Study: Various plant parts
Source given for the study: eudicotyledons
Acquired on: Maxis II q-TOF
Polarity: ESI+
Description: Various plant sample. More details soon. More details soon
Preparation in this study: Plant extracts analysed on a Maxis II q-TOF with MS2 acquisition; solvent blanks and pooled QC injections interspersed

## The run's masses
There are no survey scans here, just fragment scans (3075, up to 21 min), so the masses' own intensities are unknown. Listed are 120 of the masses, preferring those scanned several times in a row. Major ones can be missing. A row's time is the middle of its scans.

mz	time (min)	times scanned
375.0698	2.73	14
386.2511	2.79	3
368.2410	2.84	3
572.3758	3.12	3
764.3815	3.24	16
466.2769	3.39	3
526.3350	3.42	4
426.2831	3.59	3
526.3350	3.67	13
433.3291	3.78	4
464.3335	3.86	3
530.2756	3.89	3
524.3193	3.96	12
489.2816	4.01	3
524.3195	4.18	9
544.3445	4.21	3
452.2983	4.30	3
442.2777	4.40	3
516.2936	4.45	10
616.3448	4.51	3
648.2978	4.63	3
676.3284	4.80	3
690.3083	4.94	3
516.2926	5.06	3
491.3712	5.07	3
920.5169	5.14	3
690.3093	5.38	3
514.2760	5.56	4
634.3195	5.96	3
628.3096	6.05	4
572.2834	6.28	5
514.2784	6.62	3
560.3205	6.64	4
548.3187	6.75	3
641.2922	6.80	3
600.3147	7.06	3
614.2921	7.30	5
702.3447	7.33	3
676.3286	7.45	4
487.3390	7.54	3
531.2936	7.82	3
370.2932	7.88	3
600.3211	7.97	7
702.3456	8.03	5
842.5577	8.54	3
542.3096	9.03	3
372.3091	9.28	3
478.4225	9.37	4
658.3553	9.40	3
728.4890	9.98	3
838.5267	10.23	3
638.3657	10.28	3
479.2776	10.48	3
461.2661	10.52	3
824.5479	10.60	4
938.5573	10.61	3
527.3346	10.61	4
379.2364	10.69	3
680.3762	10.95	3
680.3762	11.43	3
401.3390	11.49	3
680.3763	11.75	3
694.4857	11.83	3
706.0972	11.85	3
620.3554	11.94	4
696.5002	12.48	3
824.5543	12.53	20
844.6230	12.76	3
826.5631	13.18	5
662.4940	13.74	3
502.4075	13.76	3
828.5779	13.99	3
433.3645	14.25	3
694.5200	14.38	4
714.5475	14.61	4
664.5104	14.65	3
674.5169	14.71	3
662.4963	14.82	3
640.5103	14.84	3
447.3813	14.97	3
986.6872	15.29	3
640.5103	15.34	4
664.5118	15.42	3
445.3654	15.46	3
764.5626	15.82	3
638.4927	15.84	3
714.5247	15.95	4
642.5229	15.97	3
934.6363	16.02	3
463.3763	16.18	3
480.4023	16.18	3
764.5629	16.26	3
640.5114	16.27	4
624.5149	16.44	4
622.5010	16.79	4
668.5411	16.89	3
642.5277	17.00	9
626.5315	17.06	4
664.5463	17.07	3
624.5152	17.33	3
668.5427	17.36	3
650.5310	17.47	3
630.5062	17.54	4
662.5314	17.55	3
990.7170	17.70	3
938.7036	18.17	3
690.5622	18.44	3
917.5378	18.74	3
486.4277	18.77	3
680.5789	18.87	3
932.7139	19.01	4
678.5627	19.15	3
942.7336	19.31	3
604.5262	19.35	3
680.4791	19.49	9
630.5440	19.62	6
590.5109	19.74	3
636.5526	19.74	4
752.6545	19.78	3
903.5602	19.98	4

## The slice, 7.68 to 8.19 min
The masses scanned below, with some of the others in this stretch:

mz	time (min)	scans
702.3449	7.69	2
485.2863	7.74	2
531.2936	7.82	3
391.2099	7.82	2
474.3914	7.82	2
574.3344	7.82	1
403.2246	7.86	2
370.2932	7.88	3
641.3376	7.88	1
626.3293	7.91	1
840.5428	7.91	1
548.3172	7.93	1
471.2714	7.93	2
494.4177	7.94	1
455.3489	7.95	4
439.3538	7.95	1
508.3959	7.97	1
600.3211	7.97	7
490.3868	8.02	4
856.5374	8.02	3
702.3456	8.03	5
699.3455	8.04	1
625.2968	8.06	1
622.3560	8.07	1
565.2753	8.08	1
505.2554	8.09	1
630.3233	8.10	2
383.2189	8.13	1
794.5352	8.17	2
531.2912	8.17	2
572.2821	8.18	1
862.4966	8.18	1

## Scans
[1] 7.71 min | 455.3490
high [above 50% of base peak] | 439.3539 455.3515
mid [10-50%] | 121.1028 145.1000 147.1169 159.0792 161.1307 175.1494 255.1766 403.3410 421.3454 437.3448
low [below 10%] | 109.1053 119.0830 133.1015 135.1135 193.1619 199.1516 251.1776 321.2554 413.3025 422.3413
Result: Ion formula C30H47O3+; adduct and structure open.

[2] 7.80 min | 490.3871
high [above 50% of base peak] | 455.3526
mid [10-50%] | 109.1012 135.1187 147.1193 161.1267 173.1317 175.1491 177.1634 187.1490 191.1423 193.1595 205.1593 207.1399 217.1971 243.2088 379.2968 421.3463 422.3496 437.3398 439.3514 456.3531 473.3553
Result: Ion formula C30H52NO4+; adduct and structure open. This scan alone may not settle the call.

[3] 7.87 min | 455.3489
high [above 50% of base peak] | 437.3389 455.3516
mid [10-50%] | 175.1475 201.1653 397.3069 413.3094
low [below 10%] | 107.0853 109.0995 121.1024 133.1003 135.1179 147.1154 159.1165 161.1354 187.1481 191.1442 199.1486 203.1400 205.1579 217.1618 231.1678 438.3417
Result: Ion formula C30H47O3+; adduct and structure open.
Assigned peaks: m/z 107.0853 C8H11+; m/z 175.1475 C13H19+; m/z 187.1481 C14H19+; m/z 199.1486 C15H19+; m/z 205.1579 C14H21O+; m/z 397.3069 C27H41O2+; m/z 437.3389 C30H45O2+; m/z 455.3516 precursor

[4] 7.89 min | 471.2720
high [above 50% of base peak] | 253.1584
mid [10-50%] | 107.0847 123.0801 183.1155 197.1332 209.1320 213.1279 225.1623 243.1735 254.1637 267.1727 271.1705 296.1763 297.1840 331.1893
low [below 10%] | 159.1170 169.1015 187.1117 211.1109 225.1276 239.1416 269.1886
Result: Ion formula C28H39O6+; adduct and structure open. This scan alone may not settle the call.
Assigned peaks: m/z 107.0847 C8H11+; m/z 123.0801 C8H11O+; m/z 169.1015 C13H13+; m/z 183.1155 C14H15+; m/z 187.1117 C13H15O+; m/z 209.1320 C16H17+; m/z 211.1109 C15H15O+; m/z 213.1279 C15H17O+; m/z 225.1276 C16H17O+; m/z 225.1623 C17H21+; m/z 239.1416 C17H19O+; m/z 243.1735 C17H23O+; m/z 253.1584 C18H21O+; m/z 267.1727 C19H23O+; m/z 269.1886 C19H25O+; m/z 296.1763 C20H24O2+•; m/z 297.1840 C20H25O2+; m/z 331.1893 C20H27O4+

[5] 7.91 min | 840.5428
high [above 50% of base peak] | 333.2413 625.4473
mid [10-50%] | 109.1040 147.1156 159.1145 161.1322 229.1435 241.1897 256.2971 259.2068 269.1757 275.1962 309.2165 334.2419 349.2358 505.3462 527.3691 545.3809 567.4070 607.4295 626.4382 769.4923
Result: No confident match or formula.

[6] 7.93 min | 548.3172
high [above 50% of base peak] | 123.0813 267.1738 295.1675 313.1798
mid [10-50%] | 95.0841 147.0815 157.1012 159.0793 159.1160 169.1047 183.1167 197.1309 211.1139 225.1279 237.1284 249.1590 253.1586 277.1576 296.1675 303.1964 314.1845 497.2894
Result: Ion formula probably C30H46NO8+.
Assigned peaks: m/z 157.1012 C12H13+; m/z 159.0793 C11H11O+; m/z 183.1167 C14H15+; m/z 197.1309 C15H17+; m/z 225.1279 C16H17O+; m/z 253.1586 C18H21O+; m/z 267.1738 C19H23O+; m/z 277.1576 C20H21O+; m/z 295.1675 C20H23O2+; m/z 303.1964 C19H27O3+; m/z 313.1798 C20H25O3+

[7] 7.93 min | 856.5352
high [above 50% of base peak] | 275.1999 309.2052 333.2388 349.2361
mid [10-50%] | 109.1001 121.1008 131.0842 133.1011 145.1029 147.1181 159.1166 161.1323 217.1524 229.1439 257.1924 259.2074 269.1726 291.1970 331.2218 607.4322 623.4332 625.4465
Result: Fragments with one fitting formula: 109.1001 C8H13+.

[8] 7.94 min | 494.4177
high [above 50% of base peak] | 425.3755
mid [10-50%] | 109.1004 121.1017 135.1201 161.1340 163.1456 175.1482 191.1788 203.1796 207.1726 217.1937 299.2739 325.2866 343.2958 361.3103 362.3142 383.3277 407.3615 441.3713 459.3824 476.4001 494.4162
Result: Ion C30H56NO4+, likely [M+NH4]+ of C30H52O4; structure open. Class: Prenol lipids.
Assigned peaks: m/z 109.1004 C8H13+; m/z 175.1482 C13H19+; m/z 191.1788 C14H23+; m/z 203.1796 C15H23+; m/z 207.1726 C14H23O+; m/z 217.1937 C16H25+; m/z 361.3103 C24H41O2+; m/z 383.3277 C27H43O+; m/z 441.3713 C30H49O2+; m/z 459.3824 C30H51O3+; m/z 494.4162 precursor

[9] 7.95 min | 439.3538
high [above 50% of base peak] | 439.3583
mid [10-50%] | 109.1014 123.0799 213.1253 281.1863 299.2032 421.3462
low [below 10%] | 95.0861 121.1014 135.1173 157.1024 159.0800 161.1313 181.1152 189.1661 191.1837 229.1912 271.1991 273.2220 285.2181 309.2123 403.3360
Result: Ion formula C30H47O2+; adduct and structure open.

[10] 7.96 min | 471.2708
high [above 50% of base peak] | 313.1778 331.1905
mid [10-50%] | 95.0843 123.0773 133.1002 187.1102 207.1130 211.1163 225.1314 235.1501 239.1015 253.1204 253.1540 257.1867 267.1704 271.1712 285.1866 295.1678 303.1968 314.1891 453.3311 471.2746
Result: Ion formula C28H39O6+; adduct and structure open.

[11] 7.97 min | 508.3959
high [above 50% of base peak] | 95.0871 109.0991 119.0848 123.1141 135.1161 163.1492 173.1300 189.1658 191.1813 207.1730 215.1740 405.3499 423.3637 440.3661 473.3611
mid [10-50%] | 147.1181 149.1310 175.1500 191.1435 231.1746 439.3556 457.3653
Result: Ion formula C30H54NO5+; adduct and structure open. This scan alone may not settle the call.

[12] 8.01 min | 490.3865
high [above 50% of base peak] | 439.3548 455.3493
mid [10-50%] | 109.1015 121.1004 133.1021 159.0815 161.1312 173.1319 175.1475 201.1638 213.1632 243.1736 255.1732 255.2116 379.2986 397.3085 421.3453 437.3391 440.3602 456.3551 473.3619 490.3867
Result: Ion formula probably C30H52NO4+.
Assigned peaks: m/z 109.1015 C8H13+; m/z 173.1319 C13H17+; m/z 175.1475 C13H19+; m/z 201.1638 C15H21+; m/z 213.1632 C16H21+; m/z 243.1736 C17H23O+; m/z 255.1732 C18H23O+; m/z 255.2116 C19H27+; m/z 379.2986 C27H39O+; m/z 397.3085 C27H41O2+; m/z 437.3391 C30H45O2+; m/z 455.3493 C30H47O3+; m/z 473.3619 C30H49O4+; m/z 490.3867 precursor

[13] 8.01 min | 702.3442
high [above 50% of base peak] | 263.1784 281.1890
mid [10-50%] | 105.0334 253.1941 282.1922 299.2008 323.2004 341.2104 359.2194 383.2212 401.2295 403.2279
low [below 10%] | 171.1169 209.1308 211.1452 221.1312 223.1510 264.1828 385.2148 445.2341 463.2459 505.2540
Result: Ion C37H52NO12+, likely [M+NH4]+ of C37H48O12; structure open.
Assigned peaks: m/z 105.0334 C7H5O+; m/z 171.1169 C13H15+; m/z 209.1308 C16H17+; m/z 221.1312 C17H17+; m/z 253.1941 C19H25+; m/z 263.1784 C20H23+; m/z 281.1890 C20H25O+; m/z 299.2008 C20H27O2+; m/z 323.2004 C22H27O2+; m/z 341.2104 C22H29O3+; m/z 359.2194 C22H31O4+; m/z 383.2212 C24H31O4+; m/z 385.2148 C27H29O2+; m/z 401.2295 C24H33O5+; m/z 403.2279 C27H31O3+; m/z 445.2341 C29H33O4+; m/z 463.2459 C29H35O5+; m/z 505.2540 C31H37O6+

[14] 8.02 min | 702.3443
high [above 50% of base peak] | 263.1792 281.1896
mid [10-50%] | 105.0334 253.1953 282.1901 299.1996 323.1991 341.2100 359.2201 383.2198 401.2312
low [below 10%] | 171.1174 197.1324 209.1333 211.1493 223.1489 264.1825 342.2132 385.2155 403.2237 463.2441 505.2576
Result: Ion C37H52NO12+, likely [M+NH4]+ of C37H48O12; structure open.
Assigned peaks: m/z 105.0334 C7H5O+; m/z 171.1174 C13H15+; m/z 197.1324 C15H17+; m/z 253.1953 C19H25+; m/z 263.1792 C20H23+; m/z 281.1896 C20H25O+; m/z 299.1996 C20H27O2+; m/z 323.1991 C22H27O2+; m/z 341.2100 C22H29O3+; m/z 359.2201 C22H31O4+; m/z 383.2198 C24H31O4+; m/z 385.2155 C27H29O2+; m/z 401.2312 C24H33O5+; m/z 403.2237 C27H31O3+; m/z 463.2441 C29H35O5+; m/z 505.2576 C31H37O6+

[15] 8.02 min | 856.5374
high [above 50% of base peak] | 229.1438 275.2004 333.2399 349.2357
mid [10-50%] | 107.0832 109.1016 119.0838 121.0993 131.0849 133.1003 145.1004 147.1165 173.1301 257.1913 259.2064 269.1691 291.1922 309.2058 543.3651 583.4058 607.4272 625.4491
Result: Fragments with one fitting formula: 131.0849 C10H11+, 109.1016 C8H13+.

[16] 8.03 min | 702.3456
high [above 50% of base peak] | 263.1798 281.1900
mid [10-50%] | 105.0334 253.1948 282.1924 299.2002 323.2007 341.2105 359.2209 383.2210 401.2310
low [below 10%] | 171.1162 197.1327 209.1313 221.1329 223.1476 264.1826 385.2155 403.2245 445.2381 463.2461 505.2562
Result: Ion C37H52NO12+, likely [M+NH4]+ of C37H48O12; structure open.
Assigned peaks: m/z 105.0334 C7H5O+; m/z 171.1162 C13H15+; m/z 197.1327 C15H17+; m/z 209.1313 C16H17+; m/z 221.1329 C17H17+; m/z 223.1476 C17H19+; m/z 253.1948 C19H25+; m/z 263.1798 C20H23+; m/z 281.1900 C20H25O+; m/z 299.2002 C20H27O2+; m/z 323.2007 C22H27O2+; m/z 341.2105 C22H29O3+; m/z 359.2209 C22H31O4+; m/z 383.2210 C24H31O4+; m/z 385.2155 C27H29O2+; m/z 401.2310 C24H33O5+; m/z 403.2245 C27H31O3+; m/z 445.2381 C29H33O4+; m/z 463.2461 C29H35O5+; m/z 505.2562 C31H37O6+

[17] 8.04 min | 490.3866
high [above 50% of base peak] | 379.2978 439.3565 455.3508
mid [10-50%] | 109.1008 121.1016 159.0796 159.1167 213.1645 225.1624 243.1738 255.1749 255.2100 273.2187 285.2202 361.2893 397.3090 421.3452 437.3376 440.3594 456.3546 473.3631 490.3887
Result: Ion formula probably C30H52NO4+.
Assigned peaks: m/z 109.1008 C8H13+; m/z 159.0796 C11H11O+; m/z 225.1624 C17H21+; m/z 243.1738 C17H23O+; m/z 255.1749 C18H23O+; m/z 255.2100 C19H27+; m/z 285.2202 C20H29O+; m/z 361.2893 C27H37+; m/z 379.2978 C27H39O+; m/z 397.3090 C27H41O2+; m/z 437.3376 C30H45O2+; m/z 455.3508 C30H47O3+; m/z 473.3631 C30H49O4+; m/z 490.3887 precursor

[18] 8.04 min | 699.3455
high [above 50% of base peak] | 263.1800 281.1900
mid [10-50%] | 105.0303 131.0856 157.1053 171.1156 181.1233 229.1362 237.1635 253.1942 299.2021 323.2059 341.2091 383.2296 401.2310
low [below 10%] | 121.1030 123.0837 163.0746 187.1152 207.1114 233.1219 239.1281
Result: Fragments with one fitting formula: 171.1156 C13H15+, 131.0856 C10H11+.

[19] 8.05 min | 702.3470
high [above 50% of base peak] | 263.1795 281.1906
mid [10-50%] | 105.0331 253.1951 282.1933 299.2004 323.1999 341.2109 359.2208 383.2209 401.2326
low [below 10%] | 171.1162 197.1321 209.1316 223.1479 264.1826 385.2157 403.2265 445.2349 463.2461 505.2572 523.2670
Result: Ion C37H52NO12+, likely [M+NH4]+ of C37H48O12; structure open.
Assigned peaks: m/z 105.0331 C7H5O+; m/z 171.1162 C13H15+; m/z 197.1321 C15H17+; m/z 209.1316 C16H17+; m/z 223.1479 C17H19+; m/z 253.1951 C19H25+; m/z 263.1795 C20H23+; m/z 281.1906 C20H25O+; m/z 299.2004 C20H27O2+; m/z 323.1999 C22H27O2+; m/z 341.2109 C22H29O3+; m/z 359.2208 C22H31O4+; m/z 383.2209 C24H31O4+; m/z 385.2157 C27H29O2+; m/z 401.2326 C24H33O5+; m/z 403.2265 C27H31O3+; m/z 445.2349 C29H33O4+; m/z 463.2461 C29H35O5+; m/z 505.2572 C31H37O6+; m/z 523.2670 C31H39O7+

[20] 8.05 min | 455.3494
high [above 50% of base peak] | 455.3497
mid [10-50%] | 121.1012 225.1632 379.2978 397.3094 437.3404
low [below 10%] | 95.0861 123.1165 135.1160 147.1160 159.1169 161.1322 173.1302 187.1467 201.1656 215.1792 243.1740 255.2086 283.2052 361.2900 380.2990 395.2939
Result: Ion formula C30H47O3+; adduct and structure open.
Assigned peaks: m/z 95.0861 C7H11+; m/z 123.1165 C9H15+; m/z 187.1467 C14H19+; m/z 215.1792 C16H23+; m/z 225.1632 C17H21+; m/z 243.1740 C17H23O+; m/z 255.2086 C19H27+; m/z 283.2052 C20H27O+; m/z 361.2900 C27H37+; m/z 379.2978 C27H39O+; m/z 395.2939 C27H39O2+; m/z 397.3094 C27H41O2+; m/z 437.3404 C30H45O2+; m/z 455.3497 precursor

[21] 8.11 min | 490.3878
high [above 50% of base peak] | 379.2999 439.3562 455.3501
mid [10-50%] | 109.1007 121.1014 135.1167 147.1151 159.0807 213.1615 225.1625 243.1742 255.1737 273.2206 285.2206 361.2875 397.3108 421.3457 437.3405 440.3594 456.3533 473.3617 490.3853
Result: Ion formula probably C30H52NO4+.
Assigned peaks: m/z 109.1007 C8H13+; m/z 159.0807 C11H11O+; m/z 225.1625 C17H21+; m/z 243.1742 C17H23O+; m/z 255.1737 C18H23O+; m/z 273.2206 C19H29O+; m/z 285.2206 C20H29O+; m/z 361.2875 C27H37+; m/z 379.2999 C27H39O+; m/z 397.3108 C27H41O2+; m/z 437.3405 C30H45O2+; m/z 455.3501 C30H47O3+; m/z 473.3617 C30H49O4+; m/z 490.3853 precursor

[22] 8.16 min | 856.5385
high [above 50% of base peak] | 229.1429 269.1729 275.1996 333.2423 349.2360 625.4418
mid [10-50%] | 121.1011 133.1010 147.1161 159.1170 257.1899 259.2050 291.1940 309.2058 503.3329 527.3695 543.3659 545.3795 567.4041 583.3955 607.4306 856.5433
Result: Unknown.

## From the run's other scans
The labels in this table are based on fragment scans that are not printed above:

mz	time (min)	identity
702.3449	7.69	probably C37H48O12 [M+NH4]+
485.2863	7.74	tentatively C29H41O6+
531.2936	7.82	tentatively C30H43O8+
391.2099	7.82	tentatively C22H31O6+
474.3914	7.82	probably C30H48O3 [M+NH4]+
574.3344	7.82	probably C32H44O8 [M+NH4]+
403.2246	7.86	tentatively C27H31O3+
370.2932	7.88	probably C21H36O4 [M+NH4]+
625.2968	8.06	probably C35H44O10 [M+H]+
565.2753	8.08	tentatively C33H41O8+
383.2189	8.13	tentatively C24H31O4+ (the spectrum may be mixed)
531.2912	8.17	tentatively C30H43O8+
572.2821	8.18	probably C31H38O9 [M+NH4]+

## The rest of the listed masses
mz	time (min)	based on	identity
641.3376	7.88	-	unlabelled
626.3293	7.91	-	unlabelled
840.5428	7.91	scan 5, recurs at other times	unlabelled (perhaps background, or a peak's tail)
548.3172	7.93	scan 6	tentatively C30H46NO8+
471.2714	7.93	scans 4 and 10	probably C28H39O6+
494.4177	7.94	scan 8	probably C30H52O4 [M+NH4]+
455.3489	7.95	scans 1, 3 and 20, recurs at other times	probably C30H47O3+ (perhaps background, or a peak's tail)
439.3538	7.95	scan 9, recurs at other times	probably C30H47O2+ (perhaps background, or a peak's tail)
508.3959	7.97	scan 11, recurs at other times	probably C30H54NO5+ (perhaps background, or a peak's tail)
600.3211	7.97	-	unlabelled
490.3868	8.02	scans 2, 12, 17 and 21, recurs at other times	probably C30H52NO4+ (perhaps background, or a peak's tail)
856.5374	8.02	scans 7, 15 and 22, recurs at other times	unlabelled (perhaps background, or a peak's tail)
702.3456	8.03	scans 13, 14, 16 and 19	probably C37H48O12 [M+NH4]+
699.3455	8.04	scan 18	unlabelled
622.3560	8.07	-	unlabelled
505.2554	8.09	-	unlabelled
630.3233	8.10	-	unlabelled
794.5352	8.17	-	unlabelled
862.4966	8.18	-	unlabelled